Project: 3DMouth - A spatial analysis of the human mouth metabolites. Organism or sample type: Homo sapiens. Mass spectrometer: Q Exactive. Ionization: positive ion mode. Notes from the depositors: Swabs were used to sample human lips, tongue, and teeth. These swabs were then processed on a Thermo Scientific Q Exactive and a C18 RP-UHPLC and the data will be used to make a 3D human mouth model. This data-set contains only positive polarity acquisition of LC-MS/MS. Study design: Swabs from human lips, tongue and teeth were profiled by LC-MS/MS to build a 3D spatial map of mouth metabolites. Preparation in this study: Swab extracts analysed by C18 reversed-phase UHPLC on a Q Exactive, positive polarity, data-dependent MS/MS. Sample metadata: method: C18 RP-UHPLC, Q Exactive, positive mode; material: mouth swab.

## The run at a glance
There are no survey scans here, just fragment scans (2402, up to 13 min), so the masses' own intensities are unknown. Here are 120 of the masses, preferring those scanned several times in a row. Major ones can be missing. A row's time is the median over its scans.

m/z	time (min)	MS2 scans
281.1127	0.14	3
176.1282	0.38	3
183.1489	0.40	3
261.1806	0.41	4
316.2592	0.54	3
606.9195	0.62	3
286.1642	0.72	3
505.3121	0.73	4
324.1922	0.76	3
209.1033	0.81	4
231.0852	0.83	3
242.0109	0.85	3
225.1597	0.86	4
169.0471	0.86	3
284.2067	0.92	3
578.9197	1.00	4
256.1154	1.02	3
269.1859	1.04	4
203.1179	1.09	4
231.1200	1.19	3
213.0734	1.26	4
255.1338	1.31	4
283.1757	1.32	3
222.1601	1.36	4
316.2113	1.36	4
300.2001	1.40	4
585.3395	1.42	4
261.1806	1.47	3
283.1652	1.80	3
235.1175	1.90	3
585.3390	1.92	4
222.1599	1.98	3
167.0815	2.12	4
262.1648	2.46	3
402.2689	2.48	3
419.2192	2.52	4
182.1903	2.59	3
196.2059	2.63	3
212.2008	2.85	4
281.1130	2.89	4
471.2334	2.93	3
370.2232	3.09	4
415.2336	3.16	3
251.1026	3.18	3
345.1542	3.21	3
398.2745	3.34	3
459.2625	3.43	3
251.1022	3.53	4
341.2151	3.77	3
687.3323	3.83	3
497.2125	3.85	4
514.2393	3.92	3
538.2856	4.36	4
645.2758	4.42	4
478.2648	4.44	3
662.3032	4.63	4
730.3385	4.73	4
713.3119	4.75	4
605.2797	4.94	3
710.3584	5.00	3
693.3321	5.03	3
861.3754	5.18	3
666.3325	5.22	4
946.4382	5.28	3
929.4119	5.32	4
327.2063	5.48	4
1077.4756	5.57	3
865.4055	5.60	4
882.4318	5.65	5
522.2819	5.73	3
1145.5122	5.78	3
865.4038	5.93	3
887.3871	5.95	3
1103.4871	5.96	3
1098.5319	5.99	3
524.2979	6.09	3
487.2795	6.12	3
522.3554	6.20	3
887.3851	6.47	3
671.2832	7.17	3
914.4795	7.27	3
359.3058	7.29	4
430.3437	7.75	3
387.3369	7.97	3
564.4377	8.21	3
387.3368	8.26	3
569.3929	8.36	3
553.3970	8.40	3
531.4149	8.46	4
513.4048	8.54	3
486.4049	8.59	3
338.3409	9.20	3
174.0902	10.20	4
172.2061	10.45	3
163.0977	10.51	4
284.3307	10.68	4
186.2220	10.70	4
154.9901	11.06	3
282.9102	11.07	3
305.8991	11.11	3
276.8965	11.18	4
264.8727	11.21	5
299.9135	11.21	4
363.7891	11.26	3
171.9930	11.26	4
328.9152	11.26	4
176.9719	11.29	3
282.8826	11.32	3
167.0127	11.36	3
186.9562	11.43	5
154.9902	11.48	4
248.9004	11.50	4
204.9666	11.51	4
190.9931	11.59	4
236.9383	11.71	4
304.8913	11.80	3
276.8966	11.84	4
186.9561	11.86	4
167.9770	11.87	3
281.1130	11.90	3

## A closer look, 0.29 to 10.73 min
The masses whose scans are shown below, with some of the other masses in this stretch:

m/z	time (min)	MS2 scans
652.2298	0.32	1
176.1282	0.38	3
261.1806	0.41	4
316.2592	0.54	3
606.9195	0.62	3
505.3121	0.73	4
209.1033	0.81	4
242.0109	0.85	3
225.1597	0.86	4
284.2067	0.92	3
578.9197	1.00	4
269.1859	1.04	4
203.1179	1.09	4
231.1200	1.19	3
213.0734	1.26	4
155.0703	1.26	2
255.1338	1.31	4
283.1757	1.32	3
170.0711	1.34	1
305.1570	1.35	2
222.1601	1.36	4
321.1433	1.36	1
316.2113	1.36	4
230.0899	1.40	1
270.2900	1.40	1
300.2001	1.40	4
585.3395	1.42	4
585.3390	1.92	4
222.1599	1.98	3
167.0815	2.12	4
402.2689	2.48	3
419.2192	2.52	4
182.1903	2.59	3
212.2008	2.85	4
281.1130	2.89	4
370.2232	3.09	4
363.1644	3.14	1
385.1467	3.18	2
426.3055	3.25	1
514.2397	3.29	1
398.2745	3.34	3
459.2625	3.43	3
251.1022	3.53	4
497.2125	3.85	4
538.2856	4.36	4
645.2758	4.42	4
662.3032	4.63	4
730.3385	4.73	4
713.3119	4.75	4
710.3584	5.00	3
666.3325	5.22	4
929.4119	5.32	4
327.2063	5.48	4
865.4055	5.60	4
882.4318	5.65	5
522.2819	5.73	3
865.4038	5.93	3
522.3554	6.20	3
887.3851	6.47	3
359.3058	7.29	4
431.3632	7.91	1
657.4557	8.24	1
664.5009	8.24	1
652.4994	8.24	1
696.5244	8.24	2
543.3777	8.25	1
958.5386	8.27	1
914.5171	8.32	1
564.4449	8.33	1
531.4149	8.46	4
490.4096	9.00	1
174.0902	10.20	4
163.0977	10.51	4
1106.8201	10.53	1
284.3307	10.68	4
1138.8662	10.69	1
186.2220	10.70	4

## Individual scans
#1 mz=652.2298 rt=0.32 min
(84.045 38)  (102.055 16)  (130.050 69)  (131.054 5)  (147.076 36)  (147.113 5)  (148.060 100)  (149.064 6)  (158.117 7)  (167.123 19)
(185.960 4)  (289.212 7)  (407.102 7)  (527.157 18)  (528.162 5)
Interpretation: Small ions: 147.113 C6H15N2O2+, 147.076 C5H11N2O3+, 130.050 C5H8NO3+, 102.055 C4H8NO2+, 84.045 C4H6NO+.

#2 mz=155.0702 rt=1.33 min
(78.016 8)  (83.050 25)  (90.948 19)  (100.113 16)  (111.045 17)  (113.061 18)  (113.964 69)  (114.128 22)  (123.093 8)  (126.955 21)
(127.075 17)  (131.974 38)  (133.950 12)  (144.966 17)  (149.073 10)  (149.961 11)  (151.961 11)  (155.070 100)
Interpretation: Best ion formula, uncertain: C8H11O3+. Possibly formed in the source. Much of the strong signal is not assigned to this ion.

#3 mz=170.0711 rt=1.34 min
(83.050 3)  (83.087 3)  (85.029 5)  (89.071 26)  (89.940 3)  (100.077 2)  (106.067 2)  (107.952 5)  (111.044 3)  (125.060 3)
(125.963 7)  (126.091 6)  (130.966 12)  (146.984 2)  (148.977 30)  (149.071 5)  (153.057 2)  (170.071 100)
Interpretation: Small ions: 106.067 C7H8N+, 100.077 C5H10NO+, 89.071 C3H9N2O+.

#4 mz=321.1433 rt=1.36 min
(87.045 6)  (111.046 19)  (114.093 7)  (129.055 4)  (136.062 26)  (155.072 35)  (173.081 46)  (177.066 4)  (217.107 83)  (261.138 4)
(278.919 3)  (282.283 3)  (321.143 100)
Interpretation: Ranked ion formulas (unconfirmed): C16H21N2O5+, score 0.29. Small ions: 114.093 C6H12NO+, 87.045 C4H7O2+.

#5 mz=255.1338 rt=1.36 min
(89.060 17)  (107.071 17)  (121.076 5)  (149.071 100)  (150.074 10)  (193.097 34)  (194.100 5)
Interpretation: [M+H]+ of C12H18N2O4; a weak lead is Cc1ccc(NC(=O)OCCOCCO)cc1N or something close to it.
Peak assignments: 193.097 C10H13N2O2+ (C2H6O2 lost); 149.071 C8H9N2O+; 121.076 C7H9N2+; 107.071 C4H11O3+; 89.060 C4H9O2+
Structure candidates for C12H18N2O4 [M+H]+, most likely first: Cc1ccc(NC(=O)OCCOCCO)cc1N: 0.39; Cc1ccc(N)cc1NC(=O)OCCOCCO: 0.21; Cc1c(N)cccc1NC(=O)OCCOCCO: 0.15; none of these: 0.25

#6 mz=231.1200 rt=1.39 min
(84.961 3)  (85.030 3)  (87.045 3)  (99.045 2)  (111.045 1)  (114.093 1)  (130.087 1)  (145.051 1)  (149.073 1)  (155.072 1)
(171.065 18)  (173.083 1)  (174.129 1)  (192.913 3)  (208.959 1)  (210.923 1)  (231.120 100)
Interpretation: Ion formula C9H20NaO5+; adduct and structure open. Another ion of the same compound would help confirm this.

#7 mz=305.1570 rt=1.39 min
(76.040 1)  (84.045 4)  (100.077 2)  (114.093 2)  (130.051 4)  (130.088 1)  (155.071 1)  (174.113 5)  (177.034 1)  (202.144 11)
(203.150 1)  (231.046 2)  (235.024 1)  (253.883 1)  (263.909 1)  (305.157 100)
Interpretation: Best ion formula, uncertain: C12H26NaO7+. This scan alone may not settle the call.

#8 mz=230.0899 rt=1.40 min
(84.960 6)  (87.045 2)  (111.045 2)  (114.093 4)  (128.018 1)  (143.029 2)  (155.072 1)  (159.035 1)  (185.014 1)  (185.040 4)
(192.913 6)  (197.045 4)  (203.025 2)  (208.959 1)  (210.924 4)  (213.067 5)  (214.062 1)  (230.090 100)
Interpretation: Ion formula C10H13N3NaO2+; adduct and structure open. Another ion of the same compound would help confirm this.

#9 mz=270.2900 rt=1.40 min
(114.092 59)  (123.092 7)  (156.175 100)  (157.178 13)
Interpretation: Best ion formula, uncertain: C16H36N3+.
Peak assignments: 156.175 C10H22N+

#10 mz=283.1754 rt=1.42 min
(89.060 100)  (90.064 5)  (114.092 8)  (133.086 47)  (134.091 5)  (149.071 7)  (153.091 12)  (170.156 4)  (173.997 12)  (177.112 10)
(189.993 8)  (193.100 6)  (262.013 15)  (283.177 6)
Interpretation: [M+H]+ of C12H26O7: Hexaethylene glycol, OCCOCCOCCOCCOCCOCCO. Class: Organooxygen compounds.
Peak assignments: 283.177 precursor; 177.112 C8H17O4+; 153.091 C9H13O2+; 133.086 C6H13O3+; 89.060 C4H9O2+
Structure candidates for C12H26O7 [M+H]+, most likely first: Hexaethylene glycol, OCCOCCOCCOCCOCCOCCO: 0.91; none of these: 0.09

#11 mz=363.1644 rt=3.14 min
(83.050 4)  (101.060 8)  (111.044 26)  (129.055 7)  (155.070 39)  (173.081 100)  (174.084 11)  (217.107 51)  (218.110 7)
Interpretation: Tentatively O=C(O)CCCCC(=O)OCCOCCOC(=O)CCCCC(=O)O (C16H26O9, [M+H]+). Class: Carboxylic acids and derivatives.
Peak assignments: 217.107 C10H17O5+; 173.081 C8H13O4+; 129.055 C6H9O3+; 111.044 C6H7O2+; 101.060 C5H9O2+; 83.050 C5H7O+
Structure candidates for C16H26O9 [M+H]+, most likely first: O=C(O)CCCCC(=O)OCCOCCOC(=O)CCCCC(=O)O: 0.57; none of these: 0.43

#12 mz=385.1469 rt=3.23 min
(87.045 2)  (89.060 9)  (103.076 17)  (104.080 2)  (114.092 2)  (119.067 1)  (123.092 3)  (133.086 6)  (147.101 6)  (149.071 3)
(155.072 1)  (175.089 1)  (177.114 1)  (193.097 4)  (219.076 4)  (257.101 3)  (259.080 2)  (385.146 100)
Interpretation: Appears at about the same time as scan 11, and together they fit one molecule, C16H26O9, as [M+H]+ there and [M+Na]+ here. So this ion is probably C16H26NaO9+.
Peak assignments: 385.146 precursor; 259.080 C9H16NaO7+; 257.101 C10H18NaO6+; 147.101 C7H15O3+; 133.086 C6H13O3+; 103.076 C5H11O2+; 89.060 C4H9O2+; 87.045 C4H7O2+

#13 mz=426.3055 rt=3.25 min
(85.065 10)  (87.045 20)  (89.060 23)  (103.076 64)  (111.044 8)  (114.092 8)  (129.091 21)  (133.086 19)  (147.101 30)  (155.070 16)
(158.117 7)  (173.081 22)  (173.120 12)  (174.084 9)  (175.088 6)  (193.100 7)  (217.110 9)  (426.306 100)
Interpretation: Ranked ion formulas (unconfirmed): C20H44NO8+, score 0.40. Small ions: 89.060 C4H9O2+, 87.045 C4H7O2+.

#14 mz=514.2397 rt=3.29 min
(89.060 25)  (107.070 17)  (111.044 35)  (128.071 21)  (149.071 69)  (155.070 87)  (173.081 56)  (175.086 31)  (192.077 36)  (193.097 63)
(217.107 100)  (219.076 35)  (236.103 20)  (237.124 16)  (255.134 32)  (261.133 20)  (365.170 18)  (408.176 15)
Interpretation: Ion C23H36N3O10+, likely [M+H]+ of C23H35N3O10; structure open.
Peak assignments: 408.176 C19H26N3O7+; 365.170 C18H25N2O6+; 261.133 C12H21O6+; 255.134 C12H19N2O4+; 237.124 C12H17N2O3+; 236.103 C11H14N3O3+; 219.076 C11H11N2O3+; 217.107 C10H17O5+; 193.097 C10H13N2O2+; 192.077 C9H10N3O2+; 175.086 C10H11N2O+; 173.081 C8H13O4+; 149.071 C8H9N2O+; 128.071 C6H10NO2+; 111.044 C6H7O2+; 107.070 C4H11O3+; 89.060 C4H9O2+

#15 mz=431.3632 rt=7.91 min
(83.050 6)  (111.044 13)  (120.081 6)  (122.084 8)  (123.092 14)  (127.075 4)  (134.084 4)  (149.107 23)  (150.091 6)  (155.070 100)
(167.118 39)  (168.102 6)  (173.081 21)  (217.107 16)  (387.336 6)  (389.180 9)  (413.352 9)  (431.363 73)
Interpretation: Ion C27H47N2O2+, likely [M+H]+ of C27H46N2O2; structure open.

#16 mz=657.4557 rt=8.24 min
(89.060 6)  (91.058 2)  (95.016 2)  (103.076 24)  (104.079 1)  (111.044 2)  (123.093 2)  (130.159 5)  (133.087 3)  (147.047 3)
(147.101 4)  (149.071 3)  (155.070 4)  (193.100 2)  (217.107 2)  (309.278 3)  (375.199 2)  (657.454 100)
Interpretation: Best ion formula, uncertain: C34H66NaO10+.
Peak assignments: 657.454 precursor; 375.199 C16H32NaO8+; 217.107 C10H17O5+; 147.101 C7H15O3+; 111.044 C6H7O2+; 103.076 C5H11O2+
Structure candidates for C34H66O10 [M+Na]+, most likely first: CCCCCCCCC=CCCCCCCCC(=O)OCCOCCOCCOCCOCCOCCOCCOCCO: 0.14; none of these: 0.86

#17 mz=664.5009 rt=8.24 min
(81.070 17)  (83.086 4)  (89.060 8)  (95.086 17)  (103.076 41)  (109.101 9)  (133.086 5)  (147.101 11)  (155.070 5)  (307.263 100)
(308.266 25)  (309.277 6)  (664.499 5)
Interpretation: Best ion formula, uncertain: C35H70NO10+.
Peak assignments: 664.499 precursor; 307.263 C20H35O2+; 147.101 C7H15O3+; 109.101 C8H13+; 103.076 C5H11O2+; 95.086 C7H11+; 83.086 C6H11+; 81.070 C6H9+
Structure candidates for C35H66O10 [M+NH4]+, most likely first: CCCCCC=CCC=CCCCCCCCC(=O)OCCOCCOCCOCCOCCOCCOCCOCCOC (in silico): 0.14; none of these: 0.86

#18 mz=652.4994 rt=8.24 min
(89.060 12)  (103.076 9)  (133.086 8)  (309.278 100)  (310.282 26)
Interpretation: [M+NH4]+ of C34H66O10; a weak lead is CCCCCCCCC=CCCCCCCCC(=O)OCCOCCOCCOCCOCCOCCOCCOCCO or something close to it. Class: Fatty Acyls.
Peak assignments: 309.278 C20H37O2+; 103.076 C5H11O2+

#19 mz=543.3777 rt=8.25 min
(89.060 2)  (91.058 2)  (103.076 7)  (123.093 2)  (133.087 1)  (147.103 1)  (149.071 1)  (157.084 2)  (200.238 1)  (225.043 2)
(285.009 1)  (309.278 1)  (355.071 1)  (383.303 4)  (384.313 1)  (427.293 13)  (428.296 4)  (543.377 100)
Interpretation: Best ion formula, uncertain: C30H52N2NaO5+. Another ion of the same compound would help confirm this.
Peak assignments: 543.377 precursor; 427.293 C24H40N2NaO3+; 384.313 C22H42NO4+; 383.303 C23H40N2NaO+; 200.238 C13H30N+; 157.084 C6H14NaO3+; 149.071 C8H9N2O+; 103.076 C5H11O2+

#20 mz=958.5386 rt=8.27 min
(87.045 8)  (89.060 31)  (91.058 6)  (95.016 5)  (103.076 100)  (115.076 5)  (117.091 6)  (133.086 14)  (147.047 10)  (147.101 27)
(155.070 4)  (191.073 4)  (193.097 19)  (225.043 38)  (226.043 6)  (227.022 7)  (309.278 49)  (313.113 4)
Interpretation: Small ions: 89.060 C4H9O2+, 87.045 C4H7O2+.

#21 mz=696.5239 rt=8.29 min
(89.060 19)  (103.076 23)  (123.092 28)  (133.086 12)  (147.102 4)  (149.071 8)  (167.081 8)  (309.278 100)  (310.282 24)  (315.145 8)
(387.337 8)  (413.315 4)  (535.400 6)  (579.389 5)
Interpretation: Best ion formula, uncertain: C36H74NO11+.
Peak assignments: 315.145 C15H23O7+; 309.278 C20H37O2+; 147.102 C7H15O3+; 133.086 C6H13O3+; 103.076 C5H11O2+; 89.060 C4H9O2+
Structure candidates for C36H70O11 [M+NH4]+, most likely first: CCCCCCCCC=CCCCCCCCC(=O)OCCOCCOCCOCCOCCOCCOCCOCCOCCO: 0.37; none of these: 0.63

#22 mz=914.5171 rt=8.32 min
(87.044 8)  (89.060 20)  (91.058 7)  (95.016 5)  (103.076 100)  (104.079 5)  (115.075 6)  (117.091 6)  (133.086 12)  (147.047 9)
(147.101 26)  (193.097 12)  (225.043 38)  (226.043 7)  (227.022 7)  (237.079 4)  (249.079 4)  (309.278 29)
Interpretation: Small ions: 89.060 C4H9O2+, 87.044 C4H7O2+.

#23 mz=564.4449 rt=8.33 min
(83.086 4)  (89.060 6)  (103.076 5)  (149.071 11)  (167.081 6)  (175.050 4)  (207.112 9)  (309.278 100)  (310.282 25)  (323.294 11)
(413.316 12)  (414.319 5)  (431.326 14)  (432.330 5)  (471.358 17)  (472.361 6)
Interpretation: [M+NH4]+ of C30H58O8; a weak lead is CCCCCCCCC=CCCCCCCCC(=O)OCCOCCOCCOCCOCCOCCO or something close to it.
Peak assignments: 309.278 C20H37O2+; 103.076 C5H11O2+; 83.086 C6H11+
Structure candidates for C30H58O8 [M+NH4]+, most likely first: CCCCCCCCC=CCCCCCCCC(=O)OCCOCCOCCOCCOCCOCCO: 0.18; none of these: 0.82

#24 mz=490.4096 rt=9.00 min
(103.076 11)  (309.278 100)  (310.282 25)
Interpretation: Best ion formula, uncertain: C27H56NO6+. Much of the strong signal is not assigned to this ion.

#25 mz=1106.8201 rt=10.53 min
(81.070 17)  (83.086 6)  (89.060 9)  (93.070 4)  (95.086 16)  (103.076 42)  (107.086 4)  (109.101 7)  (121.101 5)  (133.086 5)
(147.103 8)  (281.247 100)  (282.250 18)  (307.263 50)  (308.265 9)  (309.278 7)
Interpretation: Small ions: 121.101 C9H13+, 109.101 C8H13+, 95.086 C7H11+, 89.060 C4H9O2+, 83.086 C6H11+, 81.070 C6H9+.

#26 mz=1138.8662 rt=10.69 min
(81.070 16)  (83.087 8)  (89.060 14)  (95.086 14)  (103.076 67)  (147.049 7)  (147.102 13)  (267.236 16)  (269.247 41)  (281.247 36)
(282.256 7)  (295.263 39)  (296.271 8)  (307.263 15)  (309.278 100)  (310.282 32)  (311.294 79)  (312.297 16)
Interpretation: Small ions: 95.086 C7H11+, 89.060 C4H9O2+, 83.087 C6H11+, 81.070 C6H9+.

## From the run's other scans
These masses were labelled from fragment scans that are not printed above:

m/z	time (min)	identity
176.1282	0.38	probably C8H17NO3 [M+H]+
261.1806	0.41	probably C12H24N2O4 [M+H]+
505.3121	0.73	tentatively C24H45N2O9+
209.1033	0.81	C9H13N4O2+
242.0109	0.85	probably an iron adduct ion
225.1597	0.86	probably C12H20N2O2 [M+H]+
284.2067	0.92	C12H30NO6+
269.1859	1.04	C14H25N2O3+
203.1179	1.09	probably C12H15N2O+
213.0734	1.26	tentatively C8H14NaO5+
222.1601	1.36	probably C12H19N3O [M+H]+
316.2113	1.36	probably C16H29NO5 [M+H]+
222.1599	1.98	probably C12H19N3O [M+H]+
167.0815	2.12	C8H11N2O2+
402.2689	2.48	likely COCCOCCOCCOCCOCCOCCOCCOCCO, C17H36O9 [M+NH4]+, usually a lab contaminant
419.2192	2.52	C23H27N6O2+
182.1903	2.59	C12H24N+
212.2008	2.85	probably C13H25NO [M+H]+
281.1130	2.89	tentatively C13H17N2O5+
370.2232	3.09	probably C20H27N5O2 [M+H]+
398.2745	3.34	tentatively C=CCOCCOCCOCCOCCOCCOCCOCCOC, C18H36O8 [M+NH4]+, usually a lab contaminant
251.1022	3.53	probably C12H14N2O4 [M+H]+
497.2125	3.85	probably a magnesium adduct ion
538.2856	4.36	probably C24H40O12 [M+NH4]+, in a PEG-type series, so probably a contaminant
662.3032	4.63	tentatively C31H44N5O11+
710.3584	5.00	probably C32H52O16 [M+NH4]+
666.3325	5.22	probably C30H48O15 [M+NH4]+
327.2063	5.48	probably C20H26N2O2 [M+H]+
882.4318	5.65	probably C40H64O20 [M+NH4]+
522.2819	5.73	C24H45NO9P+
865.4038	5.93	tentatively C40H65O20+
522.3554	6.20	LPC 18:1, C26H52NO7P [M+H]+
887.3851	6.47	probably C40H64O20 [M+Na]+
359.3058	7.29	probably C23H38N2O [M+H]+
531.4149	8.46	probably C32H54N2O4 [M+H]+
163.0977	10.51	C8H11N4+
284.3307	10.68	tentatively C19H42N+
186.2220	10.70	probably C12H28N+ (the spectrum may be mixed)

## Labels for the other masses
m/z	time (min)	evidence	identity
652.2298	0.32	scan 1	unassigned
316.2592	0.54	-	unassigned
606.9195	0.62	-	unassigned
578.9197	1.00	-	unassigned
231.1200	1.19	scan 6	probably C9H20NaO5+
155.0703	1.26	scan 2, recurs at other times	tentatively C8H11O3+ (the spectrum may be mixed) (perhaps background, or a peak's tail)
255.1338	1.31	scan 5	tentatively Cc1ccc(NC(=O)OCCOCCO)cc1N or an isomer, C12H18N2O4 [M+H]+
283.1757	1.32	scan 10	Hexaethylene glycol, C12H26O7 [M+H]+, usually a lab contaminant
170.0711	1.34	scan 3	unassigned
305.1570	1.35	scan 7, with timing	probably [M+Na]+ of the molecule that gives 283.1757 (Hexaethylene glycol), usually a lab contaminant
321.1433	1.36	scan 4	unassigned
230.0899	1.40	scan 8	probably C10H13N3NaO2+
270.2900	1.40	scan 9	tentatively C16H36N3+
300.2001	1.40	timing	probably [M+NH4]+ of the molecule that gives 283.1757 (Hexaethylene glycol), usually a lab contaminant
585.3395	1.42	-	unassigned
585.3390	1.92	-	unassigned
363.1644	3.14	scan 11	tentatively O=C(O)CCCCC(=O)OCCOCCOC(=O)CCCCC(=O)O, C16H26O9 [M+H]+, usually a lab contaminant
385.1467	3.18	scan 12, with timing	probably [M+Na]+ of the molecule that gives 363.1644 (tentatively O=C(O)CCCCC(=O)OCCOCCOC(=O)CCCCC(=O)O), usually a lab contaminant
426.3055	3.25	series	likely an ethoxylated polymer, one of a series 44.026 Da apart in neutral mass
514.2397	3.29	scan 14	probably C23H35N3O10 [M+H]+
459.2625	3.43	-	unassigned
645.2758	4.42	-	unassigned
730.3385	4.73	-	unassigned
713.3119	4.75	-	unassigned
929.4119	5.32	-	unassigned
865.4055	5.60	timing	probably [M+H]+ of the molecule that gives 882.4318 (C40H64O20)
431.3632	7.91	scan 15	probably C27H46N2O2 [M+H]+
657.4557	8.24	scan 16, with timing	probably [M+Na]+ of the molecule that gives 652.4994 (C34H66O10), usually a lab contaminant
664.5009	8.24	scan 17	tentatively C35H70NO10+
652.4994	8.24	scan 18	tentatively CCCCCCCCC=CCCCCCCCC(=O)OCCOCCOCCOCCOCCOCCOCCOCCO or an isomer, C34H66O10 [M+NH4]+, usually a lab contaminant
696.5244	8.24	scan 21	tentatively C36H74NO11+, in a PEG-type series, so probably a contaminant
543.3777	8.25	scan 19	tentatively C30H52N2NaO5+
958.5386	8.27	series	likely an ethoxylated polymer, one of a series 44.026 Da apart in neutral mass
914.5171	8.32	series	likely an ethoxylated polymer, one of a series 44.026 Da apart in neutral mass
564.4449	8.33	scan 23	tentatively CCCCCCCCC=CCCCCCCCC(=O)OCCOCCOCCOCCOCCOCCO or an isomer, C30H58O8 [M+NH4]+, usually a lab contaminant
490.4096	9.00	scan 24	tentatively C27H56NO6+ (the spectrum may be mixed)
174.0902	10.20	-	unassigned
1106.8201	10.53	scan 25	unassigned
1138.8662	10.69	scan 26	unassigned

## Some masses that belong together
- At 1.32 min, 3 masses probably come from one molecule, Hexaethylene glycol (C12H26O7), usually a lab contaminant: 283.1757 [M+H]+, 305.1570 [M+Na]+ and 300.2001 [M+NH4]+.
- At 3.14 min, 2 masses probably come from one molecule, tentatively O=C(O)CCCCC(=O)OCCOCCOC(=O)CCCCC(=O)O (C16H26O9), usually a lab contaminant: 363.1644 [M+H]+ and 385.1467 [M+Na]+.
- At 5.65 min, 2 masses probably come from one molecule, C40H64O20: 882.4318 [M+NH4]+ and 865.4055 [M+H]+.
- At 8.24 min, 2 masses probably come from one molecule, tentatively CCCCCCCCC=CCCCCCCCC(=O)OCCOCCOCCOCCOCCOCCOCCOCCO or an isomer (C34H66O10), usually a lab contaminant: 652.4994 [M+NH4]+ and 657.4557 [M+Na]+.